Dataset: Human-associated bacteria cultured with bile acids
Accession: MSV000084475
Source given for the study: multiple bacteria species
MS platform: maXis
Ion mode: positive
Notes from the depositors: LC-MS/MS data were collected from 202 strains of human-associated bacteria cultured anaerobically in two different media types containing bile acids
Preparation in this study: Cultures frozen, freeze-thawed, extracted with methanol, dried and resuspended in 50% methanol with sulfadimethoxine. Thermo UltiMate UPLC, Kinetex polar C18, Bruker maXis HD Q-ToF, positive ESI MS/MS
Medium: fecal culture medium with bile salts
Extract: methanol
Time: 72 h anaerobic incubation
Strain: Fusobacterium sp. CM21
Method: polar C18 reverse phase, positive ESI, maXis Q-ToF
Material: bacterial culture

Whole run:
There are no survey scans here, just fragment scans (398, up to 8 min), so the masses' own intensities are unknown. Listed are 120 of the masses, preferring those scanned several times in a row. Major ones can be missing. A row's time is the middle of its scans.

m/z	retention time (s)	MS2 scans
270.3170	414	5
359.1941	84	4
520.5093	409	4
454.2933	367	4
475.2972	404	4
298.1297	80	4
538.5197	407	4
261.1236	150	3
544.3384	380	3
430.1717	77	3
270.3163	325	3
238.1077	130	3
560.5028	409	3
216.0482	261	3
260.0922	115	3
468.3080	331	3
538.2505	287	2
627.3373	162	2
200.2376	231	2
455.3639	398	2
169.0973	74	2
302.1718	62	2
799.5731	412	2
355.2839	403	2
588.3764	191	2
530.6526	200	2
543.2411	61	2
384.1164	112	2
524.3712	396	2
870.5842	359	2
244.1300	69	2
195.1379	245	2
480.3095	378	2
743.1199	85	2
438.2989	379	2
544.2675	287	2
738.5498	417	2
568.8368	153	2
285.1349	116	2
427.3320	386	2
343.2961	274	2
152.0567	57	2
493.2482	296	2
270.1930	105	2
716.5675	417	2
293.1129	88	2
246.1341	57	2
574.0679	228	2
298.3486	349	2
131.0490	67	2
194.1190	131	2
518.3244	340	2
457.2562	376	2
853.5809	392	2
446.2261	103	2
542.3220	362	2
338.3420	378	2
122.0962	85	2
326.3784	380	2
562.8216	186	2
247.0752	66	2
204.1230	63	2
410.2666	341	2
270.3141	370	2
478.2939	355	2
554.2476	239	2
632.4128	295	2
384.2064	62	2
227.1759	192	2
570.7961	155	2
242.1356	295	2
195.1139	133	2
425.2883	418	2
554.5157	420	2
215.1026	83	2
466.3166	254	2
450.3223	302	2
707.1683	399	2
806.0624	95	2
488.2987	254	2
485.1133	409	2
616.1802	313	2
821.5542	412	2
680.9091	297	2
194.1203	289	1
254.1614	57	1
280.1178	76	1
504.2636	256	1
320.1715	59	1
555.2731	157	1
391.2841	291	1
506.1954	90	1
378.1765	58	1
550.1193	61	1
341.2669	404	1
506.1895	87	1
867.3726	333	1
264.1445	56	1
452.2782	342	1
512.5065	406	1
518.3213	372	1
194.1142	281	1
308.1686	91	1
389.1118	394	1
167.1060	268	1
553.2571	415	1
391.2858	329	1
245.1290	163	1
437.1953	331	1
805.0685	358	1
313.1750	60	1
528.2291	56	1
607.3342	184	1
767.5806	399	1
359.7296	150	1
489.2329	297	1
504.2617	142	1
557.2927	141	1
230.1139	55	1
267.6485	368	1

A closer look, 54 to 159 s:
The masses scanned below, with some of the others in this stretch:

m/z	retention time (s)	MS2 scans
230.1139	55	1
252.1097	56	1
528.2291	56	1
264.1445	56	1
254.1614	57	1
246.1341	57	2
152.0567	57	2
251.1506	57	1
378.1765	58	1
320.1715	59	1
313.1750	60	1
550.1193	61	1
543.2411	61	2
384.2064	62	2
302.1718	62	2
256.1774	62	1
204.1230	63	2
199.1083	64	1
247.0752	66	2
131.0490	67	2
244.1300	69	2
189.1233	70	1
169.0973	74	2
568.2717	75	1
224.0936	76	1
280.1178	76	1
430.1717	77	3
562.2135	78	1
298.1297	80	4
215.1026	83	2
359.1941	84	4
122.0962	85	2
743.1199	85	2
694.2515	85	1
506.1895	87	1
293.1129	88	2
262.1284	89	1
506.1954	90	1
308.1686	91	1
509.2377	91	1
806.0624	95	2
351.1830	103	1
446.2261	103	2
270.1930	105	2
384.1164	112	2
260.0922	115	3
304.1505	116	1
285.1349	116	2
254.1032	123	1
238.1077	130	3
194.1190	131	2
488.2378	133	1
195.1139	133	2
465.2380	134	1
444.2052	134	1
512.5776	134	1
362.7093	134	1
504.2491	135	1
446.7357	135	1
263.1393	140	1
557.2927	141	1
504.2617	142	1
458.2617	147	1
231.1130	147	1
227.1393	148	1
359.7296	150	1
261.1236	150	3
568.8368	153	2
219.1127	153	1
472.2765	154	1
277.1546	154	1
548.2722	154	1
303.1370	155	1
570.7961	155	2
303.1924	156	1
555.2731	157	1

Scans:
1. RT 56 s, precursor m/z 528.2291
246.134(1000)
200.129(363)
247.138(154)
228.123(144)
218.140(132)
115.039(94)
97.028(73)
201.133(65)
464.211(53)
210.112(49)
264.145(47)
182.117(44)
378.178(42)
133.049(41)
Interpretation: The ion is C21H38NO14+.
Annotated peaks:
  97.028 C5H5O2+
  115.039 C5H7O3+
  133.049 C5H9O4+
  182.117 C10H16NO2+
  200.129 C10H18NO3+
  210.112 C11H16NO3+
  228.123 C11H18NO4+
  246.134 C11H20NO5+
  264.145 C11H22NO6+
  464.211 C20H34NO11+ (loss of CH2O2 + H2O)

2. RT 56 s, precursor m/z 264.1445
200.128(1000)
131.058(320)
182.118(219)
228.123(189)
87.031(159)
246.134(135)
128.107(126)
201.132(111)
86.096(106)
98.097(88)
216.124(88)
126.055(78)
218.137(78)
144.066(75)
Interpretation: C11H22NO6+; most likely C11H21NO6 as [M+H]+. No structure assigned.
Structure candidates for C11H21NO6 [M+H]+, most likely first:
  CC(C)CC(NCC(=O)C(O)C(O)CO)C(=O)O: 19%
  CC(C)CC(NCC1(O)OCC(O)C1O)C(=O)O (in silico): 16%
  not listed: 65%
Annotated peaks:
  86.096 C5H12N+
  98.097 C6H12N+
  126.055 C6H8NO2+
  128.107 C7H14NO+
  144.066 C6H10NO3+
  182.118 C10H16NO2+
  200.128 C10H18NO3+ (loss of CH2O2 + H2O)
  228.123 C11H18NO4+ (loss of 2 H2O)
  246.134 C11H20NO5+ (loss of H2O)

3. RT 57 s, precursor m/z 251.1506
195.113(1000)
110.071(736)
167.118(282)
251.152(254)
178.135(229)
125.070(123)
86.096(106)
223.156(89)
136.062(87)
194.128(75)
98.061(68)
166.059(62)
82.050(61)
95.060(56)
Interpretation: C12H19N4O2+; most likely C12H18N4O2 as [M+H]+. No structure assigned.
Structure candidates for C12H18N4O2 [M+H]+, most likely first:
  Cyclo(histidyl-leucyl), CC(C)CC1NC(=O)C(Cc2cnc[nH]2)NC1=O: 37%
  not listed: 63%
Annotated peaks:
  86.096 C5H12N+
  95.060 C5H7N2+
  98.061 C5H8NO+
  110.071 C5H8N3+
  125.070 C6H9N2O+
  167.118 C9H15N2O+ (loss of C3H4N2O)
  194.128 C10H16N3O+ (loss of C2H3NO)
  195.113 C10H15N2O2+ (loss of C2H4N2)
  251.152 precursor

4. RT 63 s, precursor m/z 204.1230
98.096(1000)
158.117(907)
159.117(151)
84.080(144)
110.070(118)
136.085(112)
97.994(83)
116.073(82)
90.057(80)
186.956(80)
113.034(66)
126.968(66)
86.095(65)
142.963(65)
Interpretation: The ion is C9H18NO4+.
Annotated peaks:
  86.095 C5H12N+
  98.096 C6H12N+
  158.117 C8H16NO2+ (loss of CH2O2)

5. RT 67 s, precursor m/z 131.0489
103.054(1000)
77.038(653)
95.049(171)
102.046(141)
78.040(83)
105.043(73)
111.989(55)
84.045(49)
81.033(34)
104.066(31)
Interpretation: The ion is C9H7O+.
Annotated peaks:
  77.038 C6H5+ (loss of C3H2O)
  102.046 C8H6+•
  103.054 C8H7+ (loss of CO)

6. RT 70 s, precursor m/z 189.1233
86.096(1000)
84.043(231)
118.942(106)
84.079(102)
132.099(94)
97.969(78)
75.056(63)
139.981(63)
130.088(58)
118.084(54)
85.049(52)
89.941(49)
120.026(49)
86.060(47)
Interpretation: C8H17N2O3+; most likely C8H16N2O3 as [M+H]+. No structure assigned.
Structure candidates for C8H16N2O3 [M+H]+, most likely first:
  Gly-Leu, CC(C)CC(NC(=O)CN)C(=O)O: 7%
  Gly-Ile, CCC(C)C(NC(=O)CN)C(=O)O: 6%
  not listed: 87%
Annotated peaks:
  75.056 C2H7N2O+
  86.060 C4H8NO+
  86.096 C5H12N+

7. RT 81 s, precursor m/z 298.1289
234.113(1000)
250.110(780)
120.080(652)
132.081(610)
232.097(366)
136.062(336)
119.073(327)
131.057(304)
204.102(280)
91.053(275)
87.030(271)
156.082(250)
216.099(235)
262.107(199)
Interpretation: C14H20NO6+; most likely C14H19NO6 as [M+H]+. No structure assigned.
Structure candidates for C14H19NO6 [M+H]+, most likely first:
  O=C(O)C(Cc1ccccc1)NCC(=O)C(O)C(O)CO: 22%
  O=C(O)C(Cc1ccccc1)NCC1(O)OCC(O)C1O: 10%
  O=CC(NC(Cc1ccccc1)C(=O)O)C(O)C(O)CO (in silico): 3%
  not listed: 65%
Annotated peaks:
  119.073 C8H9N+•
  120.080 C8H10N+
  132.081 C9H10N+
  204.102 C12H14NO2+ (loss of C2H6O4)
  232.097 C13H14NO3+
  234.113 C13H16NO3+ (loss of CH2O2 + H2O)
  262.107 C14H16NO4+ (loss of 2 H2O)

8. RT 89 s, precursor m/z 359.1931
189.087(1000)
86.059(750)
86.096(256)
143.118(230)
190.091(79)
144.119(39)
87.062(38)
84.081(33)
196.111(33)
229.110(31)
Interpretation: C15H27N4O6+; most likely C15H26N4O6 as [M+H]+. No structure assigned.
Structure candidates for C15H26N4O6 [M+H]+, most likely first:
  CC(C)CC(NC(=O)CN)C(=O)N1CC(O)CC1C(=O)NCC(=O)O (in silico): 10%
  CCC(C)C(NC(=O)CN)C(=O)N1CC(O)CC1C(=O)NCC(=O)O (in silico): 4%
  not listed: 86%
Annotated peaks:
  86.059 C4H8NO+
  86.096 C5H12N+
  143.118 C7H15N2O+
  189.087 C7H13N2O4+

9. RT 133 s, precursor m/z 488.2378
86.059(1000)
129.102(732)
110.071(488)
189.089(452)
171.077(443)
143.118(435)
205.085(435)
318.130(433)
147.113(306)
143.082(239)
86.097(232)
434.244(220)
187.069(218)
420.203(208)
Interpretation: Tentative composition C20H34N5O9+. A better scan would help confirm this.
Structure candidates for C20H33N5O9 [M+H]+, most likely first:
  CC(C)CC(NC(=O)CN)C(=O)N1CC(O)CC1C(=O)NCC(=O)NC(CCC(=O)O)C(=O)O: 28%
  not listed: 72%
Annotated peaks:
  86.059 C4H8NO+
  86.097 C5H12N+
  110.071 C5H8N3+
  129.102 C6H13N2O+
  143.082 C6H11N2O2+
  143.118 C7H15N2O+
  147.113 C6H15N2O2+
  171.077 C7H11N2O3+
  189.089 C10H11N3O+•
  205.085 C10H11N3O2+•
  318.130 C12H20N3O7+

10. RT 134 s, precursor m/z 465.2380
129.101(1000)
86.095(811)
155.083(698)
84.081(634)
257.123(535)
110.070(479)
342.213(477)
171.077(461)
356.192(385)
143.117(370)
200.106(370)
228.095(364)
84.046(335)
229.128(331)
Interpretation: Fragments with one fitting formula: 84.081 C5H10N+. Possible markers: 84.081 (lysine or pipecolate immonium). Formula: undetermined. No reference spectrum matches.

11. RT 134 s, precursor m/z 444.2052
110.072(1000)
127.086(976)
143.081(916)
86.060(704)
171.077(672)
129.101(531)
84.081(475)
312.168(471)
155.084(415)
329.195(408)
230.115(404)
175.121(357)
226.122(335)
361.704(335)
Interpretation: Fragments with one fitting formula: 171.077 C7H11N2O3+, 143.081 C6H11N2O2+, 86.060 C4H8NO+, 84.081 C5H10N+. Possible markers: 84.081 (lysine or pipecolate immonium). Formula: undetermined. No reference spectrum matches.

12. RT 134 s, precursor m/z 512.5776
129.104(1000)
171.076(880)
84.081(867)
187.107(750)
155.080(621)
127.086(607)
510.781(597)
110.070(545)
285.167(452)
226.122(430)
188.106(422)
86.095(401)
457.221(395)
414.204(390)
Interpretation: Fragments with one fitting formula: 171.076 C7H11N2O3+, 84.081 C5H10N+. Possible markers: 84.081 (lysine or pipecolate immonium). Formula: undetermined. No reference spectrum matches.

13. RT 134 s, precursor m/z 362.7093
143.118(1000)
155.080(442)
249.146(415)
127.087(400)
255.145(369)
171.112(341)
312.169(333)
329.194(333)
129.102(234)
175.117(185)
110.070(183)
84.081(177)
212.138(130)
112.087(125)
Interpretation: Fragments with one fitting formula: 143.118 C7H15N2O+, 127.087 C6H11N2O+, 84.081 C5H10N+. Possible markers: 84.081 (lysine or pipecolate immonium). Formula: undetermined. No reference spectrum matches.

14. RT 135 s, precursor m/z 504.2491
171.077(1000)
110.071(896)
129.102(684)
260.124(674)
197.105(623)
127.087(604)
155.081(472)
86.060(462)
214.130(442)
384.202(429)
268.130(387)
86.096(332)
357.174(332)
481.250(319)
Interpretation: Fragments with one fitting formula: 127.087 C6H11N2O+, 110.071 C5H8N3+, 86.096 C5H12N+, 86.060 C4H8NO+. Possible markers: 110.071 (histidine immonium), 86.096 (leucine or isoleucine immonium). Formula: undetermined. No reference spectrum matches.

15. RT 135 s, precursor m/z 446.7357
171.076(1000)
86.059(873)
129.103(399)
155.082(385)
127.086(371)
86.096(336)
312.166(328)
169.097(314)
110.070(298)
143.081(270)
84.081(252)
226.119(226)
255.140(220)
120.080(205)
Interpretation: Fragments with one fitting formula: 171.076 C7H11N2O3+, 169.097 C8H13N2O2+, 155.082 C7H11N2O2+, 143.081 C6H11N2O2+, 127.086 C6H11N2O+, 120.080 C8H10N+, 84.081 C5H10N+. Possible markers: 120.080 (phenylalanine immonium), 84.081 (lysine or pipecolate immonium). Formula: undetermined. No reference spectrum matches.

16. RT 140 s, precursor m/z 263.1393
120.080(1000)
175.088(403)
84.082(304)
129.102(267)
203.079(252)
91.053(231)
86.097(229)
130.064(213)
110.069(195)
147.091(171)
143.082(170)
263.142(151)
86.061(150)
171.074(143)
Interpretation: Tentative composition C14H19N2O3+.
Annotated peaks:
  86.061 C4H8NO+
  86.097 C5H12N+
  120.080 C8H10N+
  129.102 C6H13N2O+
  143.082 C6H11N2O2+
  147.091 C9H11N2+
  263.142 precursor

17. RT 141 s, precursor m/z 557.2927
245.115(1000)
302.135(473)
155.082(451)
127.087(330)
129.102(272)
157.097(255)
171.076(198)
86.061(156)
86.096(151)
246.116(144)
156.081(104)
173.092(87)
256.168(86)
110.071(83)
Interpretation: C24H41N6O9+; most likely C24H40N6O9 as [M+H]+. No structure assigned.
Structure candidates for C24H40N6O9 [M+H]+, most likely first:
  CC(C)C(NC(=O)CN)C(=O)NC(C(=O)NCC(=O)N1CCCC1C(=O)NC(CCC(=O)O)C(=O)O)C(C)C (in silico): 15%
  not listed: 85%
Annotated peaks:
  86.061 C4H8NO+
  86.096 C5H12N+
  110.071 C5H8N3+
  127.087 C6H11N2O+
  129.102 C6H13N2O+
  155.082 C7H11N2O2+
  156.081 C11H10N+
  157.097 C7H13N2O2+
  171.076 C7H11N2O3+
  173.092 C7H13N2O3+
  245.115 C11H13N6O+
  302.135 C12H20N3O6+

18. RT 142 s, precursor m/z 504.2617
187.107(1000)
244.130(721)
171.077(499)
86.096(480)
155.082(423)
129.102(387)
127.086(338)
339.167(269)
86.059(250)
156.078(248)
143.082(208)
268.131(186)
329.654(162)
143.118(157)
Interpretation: Fragments with one fitting formula: 171.077 C7H11N2O3+, 143.118 C7H15N2O+, 129.102 C6H13N2O+, 127.086 C6H11N2O+, 86.059 C4H8NO+. Formula: undetermined. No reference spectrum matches.

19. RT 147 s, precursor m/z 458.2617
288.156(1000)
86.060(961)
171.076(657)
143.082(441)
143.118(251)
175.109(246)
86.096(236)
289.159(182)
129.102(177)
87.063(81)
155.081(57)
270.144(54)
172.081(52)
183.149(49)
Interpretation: C20H36N5O7+; most likely C20H35N5O7 as [M+H]+. No structure assigned.
Annotated peaks:
  86.060 C4H8NO+
  86.096 C5H12N+
  129.102 C6H13N2O+
  143.082 C6H11N2O2+
  143.118 C7H15N2O+
  155.081 C7H11N2O2+
  171.076 C7H11N2O3+
  183.149 C10H19N2O+
  270.144 C12H20N3O4+
  288.156 C12H22N3O5+

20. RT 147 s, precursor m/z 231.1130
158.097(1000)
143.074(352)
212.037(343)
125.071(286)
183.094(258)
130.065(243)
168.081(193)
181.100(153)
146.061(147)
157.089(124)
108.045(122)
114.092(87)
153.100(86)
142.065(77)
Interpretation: [M+H]+ of C13H14N2O2; probably Tetrahydroharman-3-carboxylic acid, CC1NC(C(=O)O)Cc2c1[nH]c1ccccc21 or a near isomer. A better scan would help confirm this.
Structure candidates for C13H14N2O2 [M+H]+, most likely first:
  Tetrahydroharman-3-carboxylic acid, CC1NC(C(=O)O)Cc2c1[nH]c1ccccc21: 39%
  not listed: 61%
Annotated peaks:
  108.045 C6H6NO+
  125.071 C6H9N2O+
  130.065 C9H8N+
  142.065 C10H8N+ (loss of C3H7NO2)
  143.074 C10H9N+•
  146.061 C9H8NO+ (loss of C4H7NO)
  157.089 C11H11N+•
  158.097 C11H12N+ (loss of C2H3NO2)
  168.081 C12H10N+ (loss of CH5NO2)

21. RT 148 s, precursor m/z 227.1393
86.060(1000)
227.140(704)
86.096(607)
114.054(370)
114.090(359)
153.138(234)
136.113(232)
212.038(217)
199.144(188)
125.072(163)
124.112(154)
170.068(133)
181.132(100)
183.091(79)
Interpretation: [M+H]+ of C11H18N2O3; probably cyclo(L-Leu-L-4-Hyp), CC(C)CC1NC(=O)C2CC(O)CN2C1=O or a near isomer.
Structure candidates for C11H18N2O3 [M+H]+, most likely first:
  cyclo(L-Leu-L-4-Hyp), CC(C)CC1NC(=O)C2CC(O)CN2C1=O: 26%
  CC(C)CC1NC(=O)C2C(O)CCN2C1=O: 13%
  CCC(C)C1NC(=O)C2CC(O)CN2C1=O: 5%
  not listed: 56%
Annotated peaks:
  86.060 C4H8NO+
  86.096 C5H12N+
  114.054 C5H8NO2+
  124.112 C8H14N+
  136.113 C9H14N+ (loss of C2H5NO3)
  153.138 C9H17N2+ (loss of C2H2O3)
  170.068 C7H10N2O3+•
  199.144 C10H19N2O2+ (loss of CO)
  227.140 precursor

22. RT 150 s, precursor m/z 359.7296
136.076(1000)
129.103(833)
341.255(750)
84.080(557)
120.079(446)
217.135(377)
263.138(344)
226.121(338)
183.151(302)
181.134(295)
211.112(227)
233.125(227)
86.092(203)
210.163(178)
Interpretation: Fragments with one fitting formula: 136.076 C8H10NO+, 129.103 C6H13N2O+. Possible markers: 136.076 (tyrosine immonium). Formula: undetermined. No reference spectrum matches.

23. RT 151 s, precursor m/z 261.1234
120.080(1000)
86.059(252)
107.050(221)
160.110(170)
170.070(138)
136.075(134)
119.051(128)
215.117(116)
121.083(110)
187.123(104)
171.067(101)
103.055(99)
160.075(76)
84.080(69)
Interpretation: C14H17N2O3+; most likely C14H16N2O3 as [M+H]+. No structure assigned.
Annotated peaks:
  84.080 C5H10N+
  86.059 C4H8NO+
  103.055 C8H7+
  120.080 C8H10N+
  160.075 C10H10NO+
  171.067 C11H9NO+•
  187.123 C12H15N2+ (loss of C2H2O3)
  215.117 C13H15N2O+ (loss of CH2O2)

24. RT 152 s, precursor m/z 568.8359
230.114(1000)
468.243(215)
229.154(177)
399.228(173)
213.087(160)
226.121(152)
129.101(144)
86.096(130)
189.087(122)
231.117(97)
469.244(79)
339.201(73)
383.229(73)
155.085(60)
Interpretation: Fragments with one fitting formula: 155.085 C12H11+, 86.096 C5H12N+. Formula: undetermined. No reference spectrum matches.

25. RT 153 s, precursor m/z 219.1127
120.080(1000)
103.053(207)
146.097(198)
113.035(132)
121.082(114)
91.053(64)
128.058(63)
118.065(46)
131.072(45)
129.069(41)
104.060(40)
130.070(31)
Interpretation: C12H15N2O2+; most likely C12H14N2O2 as [M+H]+. No structure assigned. A better scan would help confirm this.
Structure candidates for C12H14N2O2 [M+H]+, most likely first:
  Cyclo(L-Phe-Ala), CC1NC(=O)C(Cc2ccccc2)NC1=O: 47%
  not listed: 53%
Annotated peaks:
  113.035 C4H5N2O2+
  118.065 C8H8N+
  120.080 C8H10N+ (loss of C4H5NO2)
  129.069 C10H9+ (loss of C2H6N2O2)
  146.097 C10H12N+ (loss of C2H3NO2)

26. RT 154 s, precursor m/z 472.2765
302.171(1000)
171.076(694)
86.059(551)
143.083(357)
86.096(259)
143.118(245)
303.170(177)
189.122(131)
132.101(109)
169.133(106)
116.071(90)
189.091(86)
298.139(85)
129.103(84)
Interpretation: C21H38N5O7+; most likely C21H37N5O7 as [M+H]+. No structure assigned.
Annotated peaks:
  86.059 C4H8NO+
  86.096 C5H12N+
  116.071 C5H10NO2+
  129.103 C6H13N2O+
  132.101 C6H14NO2+
  143.118 C7H15N2O+
  169.133 C9H17N2O+
  171.076 C7H11N2O3+
  189.091 C12H13O2+
  298.139 C13H20N3O5+
  302.171 C13H24N3O5+

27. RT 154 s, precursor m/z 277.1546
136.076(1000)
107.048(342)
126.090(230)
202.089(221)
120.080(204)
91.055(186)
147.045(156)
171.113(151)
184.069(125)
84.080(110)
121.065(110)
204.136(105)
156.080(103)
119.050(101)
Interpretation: [M+H]+ of C15H20N2O3; probably Cyclo(Tyr-Leu), CC(C)CC1NC(=O)C(Cc2ccc(O)cc2)NC1=O or a near isomer.
Structure candidates for C15H20N2O3 [M+H]+, most likely first:
  Cyclo(Tyr-Leu), CC(C)CC1NC(=O)C(Cc2ccc(O)cc2)NC1=O: 47%
  CCC(C)C1NC(=O)C(Cc2ccc(O)cc2)NC1=O: 6%
  not listed: 47%
Annotated peaks:
  84.080 C5H10N+
  91.055 C7H7+
  119.050 C8H7O+
  120.080 C8H10N+
  121.065 C8H9O+
  136.076 C8H10NO+
  147.045 C9H7O2+
  171.113 C8H15N2O2+

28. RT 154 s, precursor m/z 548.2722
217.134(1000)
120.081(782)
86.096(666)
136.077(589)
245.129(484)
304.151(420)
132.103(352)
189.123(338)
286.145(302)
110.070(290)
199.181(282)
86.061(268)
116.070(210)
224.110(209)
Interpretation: Tentative composition C26H38N5O8+.
Annotated peaks:
  86.096 C5H12N+
  116.070 C5H10NO2+
  120.081 C8H10N+
  189.123 C8H17N2O3+
  199.181 C11H23N2O+
  217.134 C13H17N2O+
  245.129 C14H17N2O2+
  304.151 C12H22N3O6+

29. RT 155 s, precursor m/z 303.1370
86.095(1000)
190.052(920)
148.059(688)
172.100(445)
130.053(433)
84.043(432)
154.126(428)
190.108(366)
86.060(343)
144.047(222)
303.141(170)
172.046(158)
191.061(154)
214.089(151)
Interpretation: Tentative composition C13H23N2O4S+. A better scan would help confirm this.
Annotated peaks:
  86.060 C4H8NO+
  86.095 C5H12N+
  130.053 C8H6N2+•
  144.047 C6H10NOS+
  172.100 C11H12N2+•
  190.052 C7H12NO3S+
  190.108 C8H16NO4+
  214.089 C10H16NO2S+ (loss of C3H7NO2)

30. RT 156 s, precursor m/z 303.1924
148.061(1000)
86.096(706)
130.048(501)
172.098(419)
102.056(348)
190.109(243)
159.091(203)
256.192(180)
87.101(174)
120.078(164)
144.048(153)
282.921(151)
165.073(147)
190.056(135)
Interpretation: Tentative composition C14H27N2O5+. A better scan would help confirm this.
Annotated peaks:
  86.096 C5H12N+
  102.056 C4H8NO2+
  148.061 C5H10NO4+
  159.091 C10H11N2+

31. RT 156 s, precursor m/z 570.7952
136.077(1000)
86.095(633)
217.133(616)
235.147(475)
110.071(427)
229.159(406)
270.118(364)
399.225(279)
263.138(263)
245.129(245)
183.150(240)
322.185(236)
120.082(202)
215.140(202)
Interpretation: Fragments with one fitting formula: 110.071 C5H8N3+. Possible markers: 110.071 (histidine immonium). Formula: undetermined. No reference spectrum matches.

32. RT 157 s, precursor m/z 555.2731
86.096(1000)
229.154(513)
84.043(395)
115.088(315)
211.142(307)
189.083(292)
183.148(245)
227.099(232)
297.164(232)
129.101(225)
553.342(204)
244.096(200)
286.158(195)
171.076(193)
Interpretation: Fragments with one fitting formula: 171.076 C7H11N2O3+, 86.096 C5H12N+. Possible markers: 86.096 (leucine or isoleucine immonium). Formula: undetermined. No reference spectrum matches.

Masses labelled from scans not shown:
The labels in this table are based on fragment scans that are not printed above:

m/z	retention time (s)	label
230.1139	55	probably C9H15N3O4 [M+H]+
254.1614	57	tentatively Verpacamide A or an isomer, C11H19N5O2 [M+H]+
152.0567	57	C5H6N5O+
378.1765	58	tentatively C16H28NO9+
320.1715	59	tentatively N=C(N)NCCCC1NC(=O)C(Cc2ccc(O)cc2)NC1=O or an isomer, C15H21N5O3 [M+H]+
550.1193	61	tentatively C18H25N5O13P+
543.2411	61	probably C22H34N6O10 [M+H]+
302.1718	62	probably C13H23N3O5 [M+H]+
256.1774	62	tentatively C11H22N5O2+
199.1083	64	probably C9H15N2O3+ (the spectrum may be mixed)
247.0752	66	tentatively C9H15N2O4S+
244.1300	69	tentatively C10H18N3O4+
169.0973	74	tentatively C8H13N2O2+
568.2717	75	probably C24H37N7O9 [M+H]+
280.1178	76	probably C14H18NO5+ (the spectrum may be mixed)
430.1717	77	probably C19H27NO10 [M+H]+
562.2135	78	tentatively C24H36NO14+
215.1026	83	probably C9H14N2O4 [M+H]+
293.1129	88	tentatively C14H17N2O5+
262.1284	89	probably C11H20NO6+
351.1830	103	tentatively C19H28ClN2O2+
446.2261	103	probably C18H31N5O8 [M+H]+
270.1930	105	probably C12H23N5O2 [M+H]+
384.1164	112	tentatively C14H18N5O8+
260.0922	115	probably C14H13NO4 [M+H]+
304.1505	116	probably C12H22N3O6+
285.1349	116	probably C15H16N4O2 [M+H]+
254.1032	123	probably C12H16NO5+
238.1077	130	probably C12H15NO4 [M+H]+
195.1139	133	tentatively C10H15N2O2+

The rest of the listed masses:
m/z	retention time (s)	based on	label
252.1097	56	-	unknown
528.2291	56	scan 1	C21H38NO14+
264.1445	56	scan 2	probably C11H21NO6 [M+H]+
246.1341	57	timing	probably [M+H-H2O]+ of the molecule that gives 264.1445 (C11H21NO6)
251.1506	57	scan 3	probably C12H18N4O2 [M+H]+
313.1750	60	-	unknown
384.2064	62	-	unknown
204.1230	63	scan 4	C9H18NO4+
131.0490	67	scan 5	C9H7O+
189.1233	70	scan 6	probably C8H16N2O3 [M+H]+
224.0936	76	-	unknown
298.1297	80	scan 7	probably C14H19NO6 [M+H]+
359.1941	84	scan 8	probably C15H26N4O6 [M+H]+
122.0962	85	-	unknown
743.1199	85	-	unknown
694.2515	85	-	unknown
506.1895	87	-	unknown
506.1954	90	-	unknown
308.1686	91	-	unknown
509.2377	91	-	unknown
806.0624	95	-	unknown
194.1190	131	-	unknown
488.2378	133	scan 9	tentatively C20H34N5O9+
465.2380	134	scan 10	unknown
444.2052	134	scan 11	unknown
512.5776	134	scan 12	unknown
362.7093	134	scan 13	unknown
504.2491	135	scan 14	unknown
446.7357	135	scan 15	unknown
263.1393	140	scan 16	tentatively C14H19N2O3+
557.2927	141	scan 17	probably C24H40N6O9 [M+H]+
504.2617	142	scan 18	unknown
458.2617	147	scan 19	probably C20H35N5O7 [M+H]+
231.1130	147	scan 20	likely Tetrahydroharman-3-carboxylic acid or an isomer, C13H14N2O2 [M+H]+
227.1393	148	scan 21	likely cyclo(L-Leu-L-4-Hyp) or an isomer, C11H18N2O3 [M+H]+
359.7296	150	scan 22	unknown
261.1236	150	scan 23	probably C14H16N2O3 [M+H]+
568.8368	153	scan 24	unknown
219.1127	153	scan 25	probably C12H14N2O2 [M+H]+
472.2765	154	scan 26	probably C21H37N5O7 [M+H]+
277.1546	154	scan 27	likely Cyclo(Tyr-Leu) or an isomer, C15H20N2O3 [M+H]+
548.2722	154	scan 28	tentatively C26H38N5O8+
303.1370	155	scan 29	tentatively C13H23N2O4S+
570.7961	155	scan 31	unknown
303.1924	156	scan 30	tentatively C14H27N2O5+
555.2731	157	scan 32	unknown

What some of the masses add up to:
- At 56 s, 2 masses probably come from one molecule, C11H21NO6: 264.1445 [M+H]+ and 246.1341 [M+H-H2O]+.